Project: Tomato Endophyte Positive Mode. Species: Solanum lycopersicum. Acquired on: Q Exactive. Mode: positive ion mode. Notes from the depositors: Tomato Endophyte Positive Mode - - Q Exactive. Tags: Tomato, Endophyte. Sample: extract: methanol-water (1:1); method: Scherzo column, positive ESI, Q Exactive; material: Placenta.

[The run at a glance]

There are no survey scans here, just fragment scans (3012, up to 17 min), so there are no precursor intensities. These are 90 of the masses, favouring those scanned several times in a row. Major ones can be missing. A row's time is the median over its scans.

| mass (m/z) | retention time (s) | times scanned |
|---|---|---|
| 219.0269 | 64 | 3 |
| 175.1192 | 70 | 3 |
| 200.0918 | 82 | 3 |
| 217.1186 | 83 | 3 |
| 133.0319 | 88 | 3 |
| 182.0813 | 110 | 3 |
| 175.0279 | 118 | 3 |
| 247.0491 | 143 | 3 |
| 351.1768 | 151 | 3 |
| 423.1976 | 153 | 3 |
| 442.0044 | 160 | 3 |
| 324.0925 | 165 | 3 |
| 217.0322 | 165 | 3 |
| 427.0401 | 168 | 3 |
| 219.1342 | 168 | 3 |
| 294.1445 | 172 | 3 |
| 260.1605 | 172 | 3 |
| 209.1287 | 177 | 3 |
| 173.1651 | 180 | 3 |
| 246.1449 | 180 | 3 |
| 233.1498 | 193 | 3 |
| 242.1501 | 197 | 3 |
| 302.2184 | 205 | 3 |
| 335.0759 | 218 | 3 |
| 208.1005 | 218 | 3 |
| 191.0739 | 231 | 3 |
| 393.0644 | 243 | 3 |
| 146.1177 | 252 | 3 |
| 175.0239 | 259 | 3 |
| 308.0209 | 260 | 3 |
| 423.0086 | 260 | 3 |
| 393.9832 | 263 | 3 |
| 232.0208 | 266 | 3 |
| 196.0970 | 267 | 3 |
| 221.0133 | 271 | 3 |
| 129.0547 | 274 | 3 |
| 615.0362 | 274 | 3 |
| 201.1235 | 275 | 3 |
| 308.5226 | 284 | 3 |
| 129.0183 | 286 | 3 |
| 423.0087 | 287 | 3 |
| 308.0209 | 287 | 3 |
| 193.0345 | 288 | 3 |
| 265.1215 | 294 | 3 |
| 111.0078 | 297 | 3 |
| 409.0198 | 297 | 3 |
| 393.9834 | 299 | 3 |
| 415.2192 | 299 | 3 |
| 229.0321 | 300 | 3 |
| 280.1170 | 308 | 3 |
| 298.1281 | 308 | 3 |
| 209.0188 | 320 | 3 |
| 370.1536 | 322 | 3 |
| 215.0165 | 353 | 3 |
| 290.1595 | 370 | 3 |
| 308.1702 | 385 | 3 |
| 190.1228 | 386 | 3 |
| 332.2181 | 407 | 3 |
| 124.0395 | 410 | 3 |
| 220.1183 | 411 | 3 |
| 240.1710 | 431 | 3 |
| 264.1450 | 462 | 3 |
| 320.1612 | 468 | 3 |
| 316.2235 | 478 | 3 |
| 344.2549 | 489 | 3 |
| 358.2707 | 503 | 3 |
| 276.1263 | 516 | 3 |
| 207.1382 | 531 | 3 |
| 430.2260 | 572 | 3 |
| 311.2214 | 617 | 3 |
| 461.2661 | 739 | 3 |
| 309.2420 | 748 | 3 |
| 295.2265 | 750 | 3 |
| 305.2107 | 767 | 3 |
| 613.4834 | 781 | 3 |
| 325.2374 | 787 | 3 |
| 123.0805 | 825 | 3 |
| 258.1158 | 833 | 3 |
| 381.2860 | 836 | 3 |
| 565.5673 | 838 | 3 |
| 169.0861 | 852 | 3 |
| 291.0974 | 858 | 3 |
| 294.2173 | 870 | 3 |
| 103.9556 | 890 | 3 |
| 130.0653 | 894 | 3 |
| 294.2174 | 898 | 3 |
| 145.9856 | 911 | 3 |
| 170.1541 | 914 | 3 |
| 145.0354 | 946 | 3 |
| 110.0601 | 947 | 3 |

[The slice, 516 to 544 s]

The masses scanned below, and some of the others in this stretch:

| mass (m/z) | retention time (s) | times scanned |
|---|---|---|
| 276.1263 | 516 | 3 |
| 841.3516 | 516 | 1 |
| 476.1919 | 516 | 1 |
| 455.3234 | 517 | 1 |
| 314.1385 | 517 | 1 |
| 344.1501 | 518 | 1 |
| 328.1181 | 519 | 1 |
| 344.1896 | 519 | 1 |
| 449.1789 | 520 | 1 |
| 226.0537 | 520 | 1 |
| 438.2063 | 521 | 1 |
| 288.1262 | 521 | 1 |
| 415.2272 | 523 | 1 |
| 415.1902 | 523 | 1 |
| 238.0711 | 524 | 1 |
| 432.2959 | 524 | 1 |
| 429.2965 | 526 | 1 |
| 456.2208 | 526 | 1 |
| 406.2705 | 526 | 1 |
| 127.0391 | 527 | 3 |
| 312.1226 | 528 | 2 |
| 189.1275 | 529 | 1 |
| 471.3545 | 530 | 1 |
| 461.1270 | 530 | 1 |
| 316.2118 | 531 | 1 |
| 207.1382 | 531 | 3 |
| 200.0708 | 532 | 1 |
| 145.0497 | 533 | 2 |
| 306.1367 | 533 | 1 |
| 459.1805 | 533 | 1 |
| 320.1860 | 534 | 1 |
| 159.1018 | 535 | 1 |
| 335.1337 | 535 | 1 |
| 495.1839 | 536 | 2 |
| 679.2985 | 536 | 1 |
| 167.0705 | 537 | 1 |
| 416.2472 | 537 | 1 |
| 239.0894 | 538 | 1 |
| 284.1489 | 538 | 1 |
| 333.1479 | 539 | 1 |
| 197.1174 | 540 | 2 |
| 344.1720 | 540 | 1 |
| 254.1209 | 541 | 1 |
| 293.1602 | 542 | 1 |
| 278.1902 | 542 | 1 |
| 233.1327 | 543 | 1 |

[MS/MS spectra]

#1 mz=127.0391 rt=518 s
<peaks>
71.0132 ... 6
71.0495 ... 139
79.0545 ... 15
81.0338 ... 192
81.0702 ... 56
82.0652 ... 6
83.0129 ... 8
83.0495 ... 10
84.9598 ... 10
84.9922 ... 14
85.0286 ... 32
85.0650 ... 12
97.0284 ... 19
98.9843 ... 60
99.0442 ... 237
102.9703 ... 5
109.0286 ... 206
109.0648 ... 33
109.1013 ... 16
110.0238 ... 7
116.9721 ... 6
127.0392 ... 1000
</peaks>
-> Composition C6H7O3+; not identified further.
Peak assignments:
m/z 71.0495 C4H7O+
m/z 81.0338 C5H5O+
m/z 83.0495 C5H7O+
m/z 84.9922 C3HO3+
m/z 85.0286 C4H5O2+
m/z 97.0284 C5H5O2+
m/z 99.0442 C5H7O2+
m/z 109.0286 C6H5O2+
m/z 127.0392 C6H7O3+ precursor

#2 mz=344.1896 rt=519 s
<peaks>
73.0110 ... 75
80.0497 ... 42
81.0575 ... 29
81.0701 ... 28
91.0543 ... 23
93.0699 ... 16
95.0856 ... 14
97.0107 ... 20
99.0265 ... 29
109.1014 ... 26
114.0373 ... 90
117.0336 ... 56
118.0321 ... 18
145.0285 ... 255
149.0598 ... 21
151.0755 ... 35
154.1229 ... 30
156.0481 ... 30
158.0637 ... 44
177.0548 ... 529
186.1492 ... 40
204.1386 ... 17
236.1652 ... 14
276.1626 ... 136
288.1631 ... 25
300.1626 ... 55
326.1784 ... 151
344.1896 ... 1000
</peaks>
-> Tentative composition C17H30NO4S+.
Peak assignments:
m/z 73.0110 C3H5S+
m/z 80.0497 C5H6N+
m/z 81.0701 C6H9+
m/z 91.0543 C7H7+
m/z 99.0265 C5H7S+
m/z 109.1014 C8H13+
m/z 114.0373 C5H8NS+
m/z 117.0336 C8H5O+
m/z 145.0285 C9H5O2+
m/z 149.0598 C9H9O2+
m/z 151.0755 C9H11O2+
m/z 154.1229 C9H16NO+
m/z 156.0481 C7H10NOS+
m/z 158.0637 C7H12NOS+
m/z 177.0548 C10H9O3+
m/z 186.1492 C10H20NO2+
m/z 276.1626 C13H26NO3S+
m/z 288.1631 C14H26NO3S+
m/z 300.1626 C15H26NO3S+
m/z 326.1784 C17H28NO3S+
m/z 344.1896 C17H30NO4S+ precursor

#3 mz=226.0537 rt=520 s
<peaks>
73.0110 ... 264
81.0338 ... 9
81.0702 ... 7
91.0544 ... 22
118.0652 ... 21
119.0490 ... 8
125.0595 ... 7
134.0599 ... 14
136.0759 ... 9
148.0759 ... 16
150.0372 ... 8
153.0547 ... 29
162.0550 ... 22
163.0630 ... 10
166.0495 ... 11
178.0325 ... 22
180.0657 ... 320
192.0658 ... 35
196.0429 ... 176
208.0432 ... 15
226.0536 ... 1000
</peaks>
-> C10H12NO3S+; most likely C10H11NO3S as [M+H]+. No structure assigned.
Peak assignments:
m/z 73.0110 C3H5S+
m/z 91.0544 C7H7+
m/z 118.0652 C8H8N+
m/z 134.0599 C8H8NO+
m/z 148.0759 C9H10NO+
m/z 153.0547 C8H9O3+
m/z 162.0550 C9H8NO2+
m/z 178.0325 C9H8NOS+
m/z 180.0657 C9H10NO3+
m/z 192.0658 C10H10NO3+
m/z 196.0429 C9H10NO2S+
m/z 208.0432 C10H10NO2S+
m/z 226.0536 C10H12NO3S+ precursor

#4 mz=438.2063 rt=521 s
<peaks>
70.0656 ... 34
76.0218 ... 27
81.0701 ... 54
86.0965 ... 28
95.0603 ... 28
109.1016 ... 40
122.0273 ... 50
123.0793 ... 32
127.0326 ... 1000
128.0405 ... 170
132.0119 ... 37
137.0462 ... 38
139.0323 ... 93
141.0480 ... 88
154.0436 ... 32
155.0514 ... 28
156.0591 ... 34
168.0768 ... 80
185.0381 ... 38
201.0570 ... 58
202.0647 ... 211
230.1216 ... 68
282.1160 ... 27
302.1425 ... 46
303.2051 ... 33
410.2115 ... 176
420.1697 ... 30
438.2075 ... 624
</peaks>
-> Losses from the precursor: CO to 410.2115. Small ions: 168.0768 C7H10N3O2+, 81.0701 C6H9+. Ranked ion formulas (unconfirmed): C21H32N3O5S+ 0.47.

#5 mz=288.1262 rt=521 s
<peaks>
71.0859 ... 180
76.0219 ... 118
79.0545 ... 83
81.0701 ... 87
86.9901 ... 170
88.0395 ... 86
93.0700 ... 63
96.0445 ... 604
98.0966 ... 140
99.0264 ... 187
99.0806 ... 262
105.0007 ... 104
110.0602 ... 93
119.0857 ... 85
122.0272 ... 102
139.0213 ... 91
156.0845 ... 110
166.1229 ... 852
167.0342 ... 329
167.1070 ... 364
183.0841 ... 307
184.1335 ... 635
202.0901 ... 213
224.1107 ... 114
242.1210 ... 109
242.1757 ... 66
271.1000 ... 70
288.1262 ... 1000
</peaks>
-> Composition C13H22NO4S+; not identified further. Class: Carboxylic acids and derivatives.
Peak assignments:
m/z 71.0859 C5H11+
m/z 76.0219 C2H6NS+
m/z 79.0545 C6H7+
m/z 81.0701 C6H9+
m/z 86.9901 C3H3OS+
m/z 88.0395 C3H6NO2+
m/z 93.0700 C7H9+
m/z 96.0445 C5H6NO+
m/z 98.0966 C6H12N+
m/z 99.0264 C5H7S+
m/z 99.0806 C6H11O+
m/z 105.0007 C3H5O2S+
m/z 110.0602 C6H8NO+
m/z 119.0857 C9H11+
m/z 122.0272 C3H8NO2S+
m/z 139.0213 C7H7OS+
m/z 156.0845 C8H14NS+
m/z 166.1229 C10H16NO+
m/z 167.0342 C8H7O4+
m/z 167.1070 C10H15O2+
m/z 183.0841 C10H15OS+
m/z 184.1335 C10H18NO2+
m/z 202.0901 C9H16NO2S+
m/z 224.1107 C12H18NOS+
m/z 242.1210 C12H20NO2S+
m/z 271.1000 C13H19O4S+
m/z 288.1262 C13H22NO4S+ precursor

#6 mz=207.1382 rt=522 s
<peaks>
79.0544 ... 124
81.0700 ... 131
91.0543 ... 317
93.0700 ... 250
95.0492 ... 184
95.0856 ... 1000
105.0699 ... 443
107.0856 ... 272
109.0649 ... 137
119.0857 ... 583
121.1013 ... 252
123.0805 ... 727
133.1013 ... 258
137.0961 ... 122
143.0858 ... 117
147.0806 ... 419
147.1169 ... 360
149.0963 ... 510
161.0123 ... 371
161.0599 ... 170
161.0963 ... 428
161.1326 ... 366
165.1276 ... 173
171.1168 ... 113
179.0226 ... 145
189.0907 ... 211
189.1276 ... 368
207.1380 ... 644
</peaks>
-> Composition C13H19O2+; not identified further.
Candidates for C13H18O2 [M+H]+, with the chance of each:
4-Oxo-b-ionone, CC(=O)C=CC1=C(C)C(=O)CCC1(C)C: 8%
3,5,5-trimethyl-4-[(E)-3-oxobut-1-enyl]cyclohex-2-en-1-one, CC(=O)C=CC1C(C)=CC(=O)CC1(C)C: 5%
something else: 87%
Peak assignments:
m/z 79.0544 C6H7+
m/z 81.0700 C6H9+
m/z 91.0543 C7H7+
m/z 93.0700 C7H9+
m/z 95.0492 C6H7O+
m/z 95.0856 C7H11+
m/z 105.0699 C8H9+
m/z 107.0856 C8H11+
m/z 109.0649 C7H9O+
m/z 119.0857 C9H11+
m/z 121.1013 C9H13+
m/z 123.0805 C8H11O+
m/z 133.1013 C10H13+
m/z 137.0961 C9H13O+
m/z 143.0858 C11H11+
m/z 147.0806 C10H11O+
m/z 147.1169 C11H15+
m/z 149.0963 C10H13O+
m/z 161.0963 C11H13O+
m/z 161.1326 C12H17+
m/z 165.1276 C11H17O+
m/z 171.1168 C13H15+
m/z 189.1276 C13H17O+
m/z 207.1380 C13H19O2+ precursor

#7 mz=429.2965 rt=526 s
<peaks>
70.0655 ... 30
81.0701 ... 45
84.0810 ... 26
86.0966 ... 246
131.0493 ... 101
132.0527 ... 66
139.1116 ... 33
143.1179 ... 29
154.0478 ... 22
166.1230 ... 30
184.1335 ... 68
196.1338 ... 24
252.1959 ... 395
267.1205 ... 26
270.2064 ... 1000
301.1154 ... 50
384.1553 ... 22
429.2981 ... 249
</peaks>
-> Tentative composition C22H41N2O6+.
Peak assignments:
m/z 81.0701 C6H9+
m/z 86.0966 C5H12N+
m/z 131.0493 C9H7O+
m/z 184.1335 C10H18NO2+
m/z 252.1959 C15H26NO2+
m/z 270.2064 C15H28NO3+
m/z 429.2981 C22H41N2O6+ precursor

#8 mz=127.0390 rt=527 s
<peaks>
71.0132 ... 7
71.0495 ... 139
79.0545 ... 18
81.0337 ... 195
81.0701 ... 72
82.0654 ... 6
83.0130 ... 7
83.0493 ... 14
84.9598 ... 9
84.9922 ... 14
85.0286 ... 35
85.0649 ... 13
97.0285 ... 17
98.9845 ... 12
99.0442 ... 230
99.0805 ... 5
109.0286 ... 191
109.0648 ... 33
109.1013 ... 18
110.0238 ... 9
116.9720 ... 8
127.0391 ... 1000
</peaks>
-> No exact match. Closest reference: 3,4-dihydroxyphenylglycol, OCC(O)c1ccc(O)c(O)c1 ([M+H-H2O]+ 153.0546), shifted by -26.0157 (-C2H2). Ion formula C6H7O3+. The formula is firmer than the structure.
Peak assignments:
m/z 71.0495 C4H7O+
m/z 81.0337 C5H5O+
m/z 83.0130 C4H3O2+
m/z 83.0493 C5H7O+
m/z 85.0286 C4H5O2+
m/z 97.0285 C5H5O2+
m/z 99.0442 C5H7O2+
m/z 109.0286 C6H5O2+
m/z 127.0391 C6H7O3+ precursor

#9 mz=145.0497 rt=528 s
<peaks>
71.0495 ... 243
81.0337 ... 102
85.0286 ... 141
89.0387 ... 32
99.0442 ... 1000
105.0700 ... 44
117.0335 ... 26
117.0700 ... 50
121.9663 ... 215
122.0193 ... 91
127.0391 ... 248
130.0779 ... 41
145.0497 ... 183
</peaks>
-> Composition C6H9O4+; not identified further.
Peak assignments:
m/z 71.0495 C4H7O+
m/z 81.0337 C5H5O+
m/z 85.0286 C4H5O2+
m/z 99.0442 C5H7O2+
m/z 127.0391 C6H7O3+
m/z 145.0497 C6H9O4+ precursor

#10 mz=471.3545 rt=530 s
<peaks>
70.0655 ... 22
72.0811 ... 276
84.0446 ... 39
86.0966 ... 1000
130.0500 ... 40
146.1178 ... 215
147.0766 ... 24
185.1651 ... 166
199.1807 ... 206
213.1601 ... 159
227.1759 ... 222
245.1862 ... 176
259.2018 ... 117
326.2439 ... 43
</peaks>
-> C24H47N4O5+; most likely C24H46N4O5 as [M+H]+. No structure assigned. Class: Polypeptides.
Peak assignments:
m/z 72.0811 C4H10N+
m/z 86.0966 C5H12N+
m/z 130.0500 C5H8NO3+
m/z 146.1178 C7H16NO2+
m/z 185.1651 C10H21N2O+
m/z 199.1807 C11H23N2O+
m/z 213.1601 C11H21N2O2+
m/z 227.1759 C12H23N2O2+
m/z 245.1862 C12H25N2O3+
m/z 259.2018 C13H27N2O3+
m/z 326.2439 C17H32N3O3+

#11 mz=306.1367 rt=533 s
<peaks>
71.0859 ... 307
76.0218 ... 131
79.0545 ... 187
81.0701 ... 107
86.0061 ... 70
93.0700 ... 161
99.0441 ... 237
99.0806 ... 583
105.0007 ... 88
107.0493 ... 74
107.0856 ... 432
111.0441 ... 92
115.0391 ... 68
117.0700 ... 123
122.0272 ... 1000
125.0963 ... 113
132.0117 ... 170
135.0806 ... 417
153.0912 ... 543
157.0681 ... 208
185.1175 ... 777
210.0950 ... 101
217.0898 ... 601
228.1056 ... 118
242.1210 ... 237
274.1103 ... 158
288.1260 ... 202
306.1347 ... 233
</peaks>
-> C13H24NO5S+; most likely C13H23NO5S as [M+H]+. No structure assigned. Class: Carboxylic acids and derivatives.
Peak assignments:
m/z 71.0859 C5H11+
m/z 76.0218 C2H6NS+
m/z 79.0545 C6H7+
m/z 81.0701 C6H9+
m/z 86.0061 C3H4NS+
m/z 93.0700 C7H9+
m/z 99.0441 C5H7O2+
m/z 99.0806 C6H11O+
m/z 105.0007 C3H5O2S+
m/z 107.0493 C7H7O+
m/z 107.0856 C8H11+
m/z 111.0441 C6H7O2+
m/z 115.0391 C5H7O3+
m/z 117.0700 C9H9+
m/z 122.0272 C3H8NO2S+
m/z 125.0963 C8H13O+
m/z 132.0117 C4H6NO2S+
m/z 135.0806 C9H11O+
m/z 153.0912 C9H13O2+
m/z 157.0681 C8H13OS+
m/z 185.1175 C10H17O3+
m/z 210.0950 C11H16NOS+
m/z 217.0898 C10H17O3S+
m/z 228.1056 C11H18NO2S+
m/z 242.1210 C12H20NO2S+
m/z 274.1103 C12H20NO4S+
m/z 288.1260 C13H22NO4S+
m/z 306.1347 C13H24NO5S+ precursor

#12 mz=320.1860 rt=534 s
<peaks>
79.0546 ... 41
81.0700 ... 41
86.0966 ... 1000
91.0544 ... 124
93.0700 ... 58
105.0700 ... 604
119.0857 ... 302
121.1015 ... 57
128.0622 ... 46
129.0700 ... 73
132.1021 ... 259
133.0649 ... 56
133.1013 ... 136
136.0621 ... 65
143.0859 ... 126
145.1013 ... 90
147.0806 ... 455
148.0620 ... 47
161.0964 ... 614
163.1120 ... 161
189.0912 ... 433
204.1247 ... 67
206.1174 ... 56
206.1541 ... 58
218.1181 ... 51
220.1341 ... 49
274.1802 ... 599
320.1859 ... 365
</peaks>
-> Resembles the [M+H]+ spectrum of C-7-methyl substituted CFA-Ile (CCC(C)C(NC(=O)C1=CC(C)CC2C(=O)CCC12)C(=O)O, m/z 308.1856); the precursor differs by +C. So [M+H]+ of C18H25NO4. The link is tentative.
Peak assignments:
m/z 79.0546 C6H7+
m/z 81.0700 C6H9+
m/z 86.0966 C5H12N+
m/z 91.0544 C7H7+
m/z 93.0700 C7H9+
m/z 105.0700 C8H9+
m/z 119.0857 C9H11+
m/z 121.1015 C9H13+
m/z 129.0700 C10H9+
m/z 132.1021 C6H14NO2+
m/z 133.0649 C9H9O+
m/z 133.1013 C10H13+
m/z 143.0859 C11H11+
m/z 145.1013 C11H13+
m/z 161.0964 C11H13O+
m/z 163.1120 C11H15O+
m/z 189.0912 C12H13O2+
m/z 274.1802 C17H24NO2+
m/z 320.1859 C18H26NO4+ precursor

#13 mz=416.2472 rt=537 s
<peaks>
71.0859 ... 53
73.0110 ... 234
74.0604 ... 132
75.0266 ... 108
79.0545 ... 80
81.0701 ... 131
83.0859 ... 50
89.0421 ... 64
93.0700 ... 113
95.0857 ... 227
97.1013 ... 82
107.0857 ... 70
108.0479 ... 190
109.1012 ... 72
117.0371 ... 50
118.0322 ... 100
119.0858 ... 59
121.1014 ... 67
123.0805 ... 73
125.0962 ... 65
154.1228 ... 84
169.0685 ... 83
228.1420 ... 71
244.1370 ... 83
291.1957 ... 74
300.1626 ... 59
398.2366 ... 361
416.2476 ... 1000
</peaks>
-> Tentative composition C21H38NO5S+.
Peak assignments:
m/z 71.0859 C5H11+
m/z 73.0110 C3H5S+
m/z 74.0604 C3H8NO+
m/z 75.0266 C3H7S+
m/z 79.0545 C6H7+
m/z 81.0701 C6H9+
m/z 83.0859 C6H11+
m/z 89.0421 C4H9S+
m/z 93.0700 C7H9+
m/z 95.0857 C7H11+
m/z 97.1013 C7H13+
m/z 107.0857 C8H11+
m/z 108.0479 C3H10NOS+
m/z 109.1012 C8H13+
m/z 117.0371 C5H9OS+
m/z 118.0322 C4H8NOS+
m/z 119.0858 C9H11+
m/z 121.1014 C9H13+
m/z 123.0805 C8H11O+
m/z 125.0962 C8H13O+
m/z 154.1228 C9H16NO+
m/z 169.0685 C9H13OS+
m/z 228.1420 C12H22NOS+
m/z 244.1370 C12H22NO2S+
m/z 291.1957 C18H27O3+
m/z 300.1626 C15H26NO3S+
m/z 398.2366 C21H36NO4S+
m/z 416.2476 C21H38NO5S+ precursor

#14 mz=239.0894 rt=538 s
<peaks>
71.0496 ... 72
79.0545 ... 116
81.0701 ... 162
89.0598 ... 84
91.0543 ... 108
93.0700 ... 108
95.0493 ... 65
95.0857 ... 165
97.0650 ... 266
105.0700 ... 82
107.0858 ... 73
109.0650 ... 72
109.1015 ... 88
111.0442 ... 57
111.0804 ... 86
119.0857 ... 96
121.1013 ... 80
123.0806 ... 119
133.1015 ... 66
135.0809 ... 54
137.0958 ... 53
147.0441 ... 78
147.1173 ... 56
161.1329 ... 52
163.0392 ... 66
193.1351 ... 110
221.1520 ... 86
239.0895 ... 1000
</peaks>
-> C10H16NaO5+; most likely C10H16O5 as [M+Na]+. No structure assigned.
Peak assignments:
m/z 71.0496 C4H7O+
m/z 79.0545 C6H7+
m/z 81.0701 C6H9+
m/z 89.0598 C4H9O2+
m/z 91.0543 C7H7+
m/z 93.0700 C7H9+
m/z 95.0493 C6H7O+
m/z 95.0857 C7H11+
m/z 97.0650 C6H9O+
m/z 105.0700 C8H9+
m/z 107.0858 C8H11+
m/z 109.0650 C7H9O+
m/z 109.1015 C8H13+
m/z 111.0442 C6H7O2+
m/z 111.0804 C7H11O+
m/z 119.0857 C9H11+
m/z 121.1013 C9H13+
m/z 123.0806 C8H11O+
m/z 135.0809 C9H11O+
m/z 137.0958 C9H13O+
m/z 147.0441 C9H7O2+
m/z 239.0895 C10H16NaO5+ precursor

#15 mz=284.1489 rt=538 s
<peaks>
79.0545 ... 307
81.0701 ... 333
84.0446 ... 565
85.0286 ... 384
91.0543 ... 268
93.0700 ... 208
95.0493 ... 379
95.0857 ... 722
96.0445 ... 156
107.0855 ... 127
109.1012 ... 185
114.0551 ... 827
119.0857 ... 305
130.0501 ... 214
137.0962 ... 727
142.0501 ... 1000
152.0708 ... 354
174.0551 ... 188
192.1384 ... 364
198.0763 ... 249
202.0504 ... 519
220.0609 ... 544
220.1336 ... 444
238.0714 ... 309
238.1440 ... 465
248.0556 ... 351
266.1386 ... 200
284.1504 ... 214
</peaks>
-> Composition C14H22NO5+; not identified further. Class: Carboxylic acids and derivatives.
Candidates for C14H21NO5 [M+H]+, with the chance of each:
CC1CCC2(CC1)CN(C(CCC(=O)O)C(=O)O)C2=O: 7%
2-(3-oxo-2-azaspiro[4.5]decan-2-yl)pentanedioic acid, O=C(O)CCC(C(=O)O)N1CC2(CCCCC2)CC1=O: 7%
something else: 86%
Peak assignments:
m/z 79.0545 C6H7+
m/z 81.0701 C6H9+
m/z 84.0446 C4H6NO+
m/z 85.0286 C4H5O2+
m/z 91.0543 C7H7+
m/z 93.0700 C7H9+
m/z 95.0493 C6H7O+
m/z 95.0857 C7H11+
m/z 96.0445 C5H6NO+
m/z 107.0855 C8H11+
m/z 109.1012 C8H13+
m/z 114.0551 C5H8NO2+
m/z 119.0857 C9H11+
m/z 130.0501 C5H8NO3+
m/z 137.0962 C9H13O+
m/z 142.0501 C6H8NO3+
m/z 152.0708 C8H10NO2+
m/z 192.1384 C12H18NO+
m/z 198.0763 C9H12NO4+
m/z 220.1336 C13H18NO2+
m/z 238.1440 C13H20NO3+
m/z 266.1386 C14H20NO4+
m/z 284.1504 C14H22NO5+ precursor

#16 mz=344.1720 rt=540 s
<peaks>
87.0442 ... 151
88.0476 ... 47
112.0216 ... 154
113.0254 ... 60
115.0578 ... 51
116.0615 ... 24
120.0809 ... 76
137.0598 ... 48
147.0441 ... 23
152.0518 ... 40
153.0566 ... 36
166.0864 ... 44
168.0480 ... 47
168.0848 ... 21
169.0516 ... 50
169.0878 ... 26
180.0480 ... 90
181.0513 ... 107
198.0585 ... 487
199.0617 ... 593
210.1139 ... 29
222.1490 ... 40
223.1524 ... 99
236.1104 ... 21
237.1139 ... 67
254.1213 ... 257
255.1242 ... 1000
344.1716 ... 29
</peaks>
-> Tentative composition C17H22N5O3+.
Peak assignments:
m/z 87.0442 C4H7O2+
m/z 120.0809 C8H10N+
m/z 137.0598 C8H9O2+
m/z 166.0864 C9H12NO2+
m/z 169.0516 C9H5N4+
m/z 199.0617 C10H7N4O+
m/z 237.1139 C14H13N4+
m/z 255.1242 C14H15N4O+
m/z 344.1716 C17H22N5O3+ precursor

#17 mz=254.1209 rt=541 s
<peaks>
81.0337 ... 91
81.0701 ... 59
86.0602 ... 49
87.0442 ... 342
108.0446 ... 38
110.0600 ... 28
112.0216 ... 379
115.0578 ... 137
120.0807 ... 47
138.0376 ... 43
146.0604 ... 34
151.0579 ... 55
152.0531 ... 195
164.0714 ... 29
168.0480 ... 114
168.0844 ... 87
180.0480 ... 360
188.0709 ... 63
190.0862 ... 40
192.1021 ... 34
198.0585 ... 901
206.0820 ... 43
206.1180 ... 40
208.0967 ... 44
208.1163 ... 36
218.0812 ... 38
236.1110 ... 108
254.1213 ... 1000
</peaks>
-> C13H20NO2S+; most likely C13H19NO2S as [M+H]+. No structure assigned.
Peak assignments:
m/z 81.0337 C5H5O+
m/z 81.0701 C6H9+
m/z 86.0602 C4H8NO+
m/z 87.0442 C4H7O2+
m/z 108.0446 C6H6NO+
m/z 112.0216 C5H6NS+
m/z 115.0578 C6H11S+
m/z 120.0807 C8H10N+
m/z 138.0376 C7H8NS+
m/z 151.0579 C9H11S+
m/z 152.0531 C8H10NS+
m/z 168.0480 C8H10NOS+
m/z 168.0844 C9H14NS+
m/z 180.0480 C9H10NOS+
m/z 190.0862 C11H12NO2+
m/z 198.0585 C9H12NO2S+
m/z 206.1180 C12H16NO2+
m/z 236.1110 C13H18NOS+
m/z 254.1213 C13H20NO2S+ precursor

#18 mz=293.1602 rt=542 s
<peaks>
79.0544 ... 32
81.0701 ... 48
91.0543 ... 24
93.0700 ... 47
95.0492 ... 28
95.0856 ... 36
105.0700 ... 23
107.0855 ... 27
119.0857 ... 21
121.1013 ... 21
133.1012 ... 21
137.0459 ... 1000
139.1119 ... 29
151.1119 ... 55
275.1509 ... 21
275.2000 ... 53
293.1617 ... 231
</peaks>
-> Ranked ion formulas (unconfirmed): C14H21N4O3+ 0.55. The first would be C14H20N4O3 as [M+H]+. Assuming C14H21N4O3+: peaks explained: 151.1119 C10H15O+, 137.0459 C5H5N4O+, 93.0700 C7H9+, 81.0701 C6H9+.

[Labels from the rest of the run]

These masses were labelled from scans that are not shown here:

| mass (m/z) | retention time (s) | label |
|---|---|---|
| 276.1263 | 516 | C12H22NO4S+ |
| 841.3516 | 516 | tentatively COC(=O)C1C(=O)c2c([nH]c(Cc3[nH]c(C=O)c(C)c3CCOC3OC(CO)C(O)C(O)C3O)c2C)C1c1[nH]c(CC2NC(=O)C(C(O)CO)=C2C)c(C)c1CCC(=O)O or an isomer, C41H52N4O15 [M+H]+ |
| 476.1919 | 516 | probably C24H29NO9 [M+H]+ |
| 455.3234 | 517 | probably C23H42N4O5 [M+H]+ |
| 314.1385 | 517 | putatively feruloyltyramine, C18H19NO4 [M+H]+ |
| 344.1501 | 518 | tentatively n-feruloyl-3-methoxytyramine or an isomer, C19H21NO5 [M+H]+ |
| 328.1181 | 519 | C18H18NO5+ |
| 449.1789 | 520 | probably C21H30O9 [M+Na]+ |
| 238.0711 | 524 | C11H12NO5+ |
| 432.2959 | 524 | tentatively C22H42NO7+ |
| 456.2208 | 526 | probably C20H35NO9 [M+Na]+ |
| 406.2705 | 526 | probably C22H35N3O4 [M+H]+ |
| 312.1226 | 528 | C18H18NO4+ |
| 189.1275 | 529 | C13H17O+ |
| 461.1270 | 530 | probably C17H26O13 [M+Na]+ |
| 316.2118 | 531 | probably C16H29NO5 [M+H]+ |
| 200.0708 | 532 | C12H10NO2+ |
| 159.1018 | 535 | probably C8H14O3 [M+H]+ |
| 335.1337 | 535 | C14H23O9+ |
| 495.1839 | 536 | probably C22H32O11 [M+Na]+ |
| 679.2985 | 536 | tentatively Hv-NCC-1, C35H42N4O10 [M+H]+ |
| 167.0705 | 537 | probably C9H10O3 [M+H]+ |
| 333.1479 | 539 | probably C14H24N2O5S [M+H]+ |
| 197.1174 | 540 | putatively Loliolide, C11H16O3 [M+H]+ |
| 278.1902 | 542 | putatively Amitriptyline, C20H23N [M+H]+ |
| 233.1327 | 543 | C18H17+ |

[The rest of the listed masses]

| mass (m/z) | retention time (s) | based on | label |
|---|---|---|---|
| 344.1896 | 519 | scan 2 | tentatively C17H30NO4S+ |
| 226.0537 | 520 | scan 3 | probably C10H11NO3S [M+H]+ |
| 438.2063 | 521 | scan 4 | unknown |
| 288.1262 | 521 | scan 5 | C13H22NO4S+ |
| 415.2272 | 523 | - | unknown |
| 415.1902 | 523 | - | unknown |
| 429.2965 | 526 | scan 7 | tentatively C22H41N2O6+ |
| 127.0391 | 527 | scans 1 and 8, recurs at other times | C6H7O3+ (perhaps background, or a peak's tail) |
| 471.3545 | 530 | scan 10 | probably C24H46N4O5 [M+H]+ |
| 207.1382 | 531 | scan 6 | C13H19O2+ |
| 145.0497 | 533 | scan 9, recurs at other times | C6H9O4+ (perhaps background, or a peak's tail) |
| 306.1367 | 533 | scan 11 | probably C13H23NO5S [M+H]+ |
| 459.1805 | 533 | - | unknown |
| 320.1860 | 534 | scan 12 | probably C18H25NO4 [M+H]+ |
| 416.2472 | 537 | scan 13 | tentatively C21H38NO5S+ |
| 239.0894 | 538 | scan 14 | probably C10H16O5 [M+Na]+ |
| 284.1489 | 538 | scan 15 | C14H22NO5+ |
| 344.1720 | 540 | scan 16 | tentatively C17H22N5O3+ |
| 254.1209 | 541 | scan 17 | probably C13H19NO2S [M+H]+ |
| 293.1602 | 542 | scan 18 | unknown |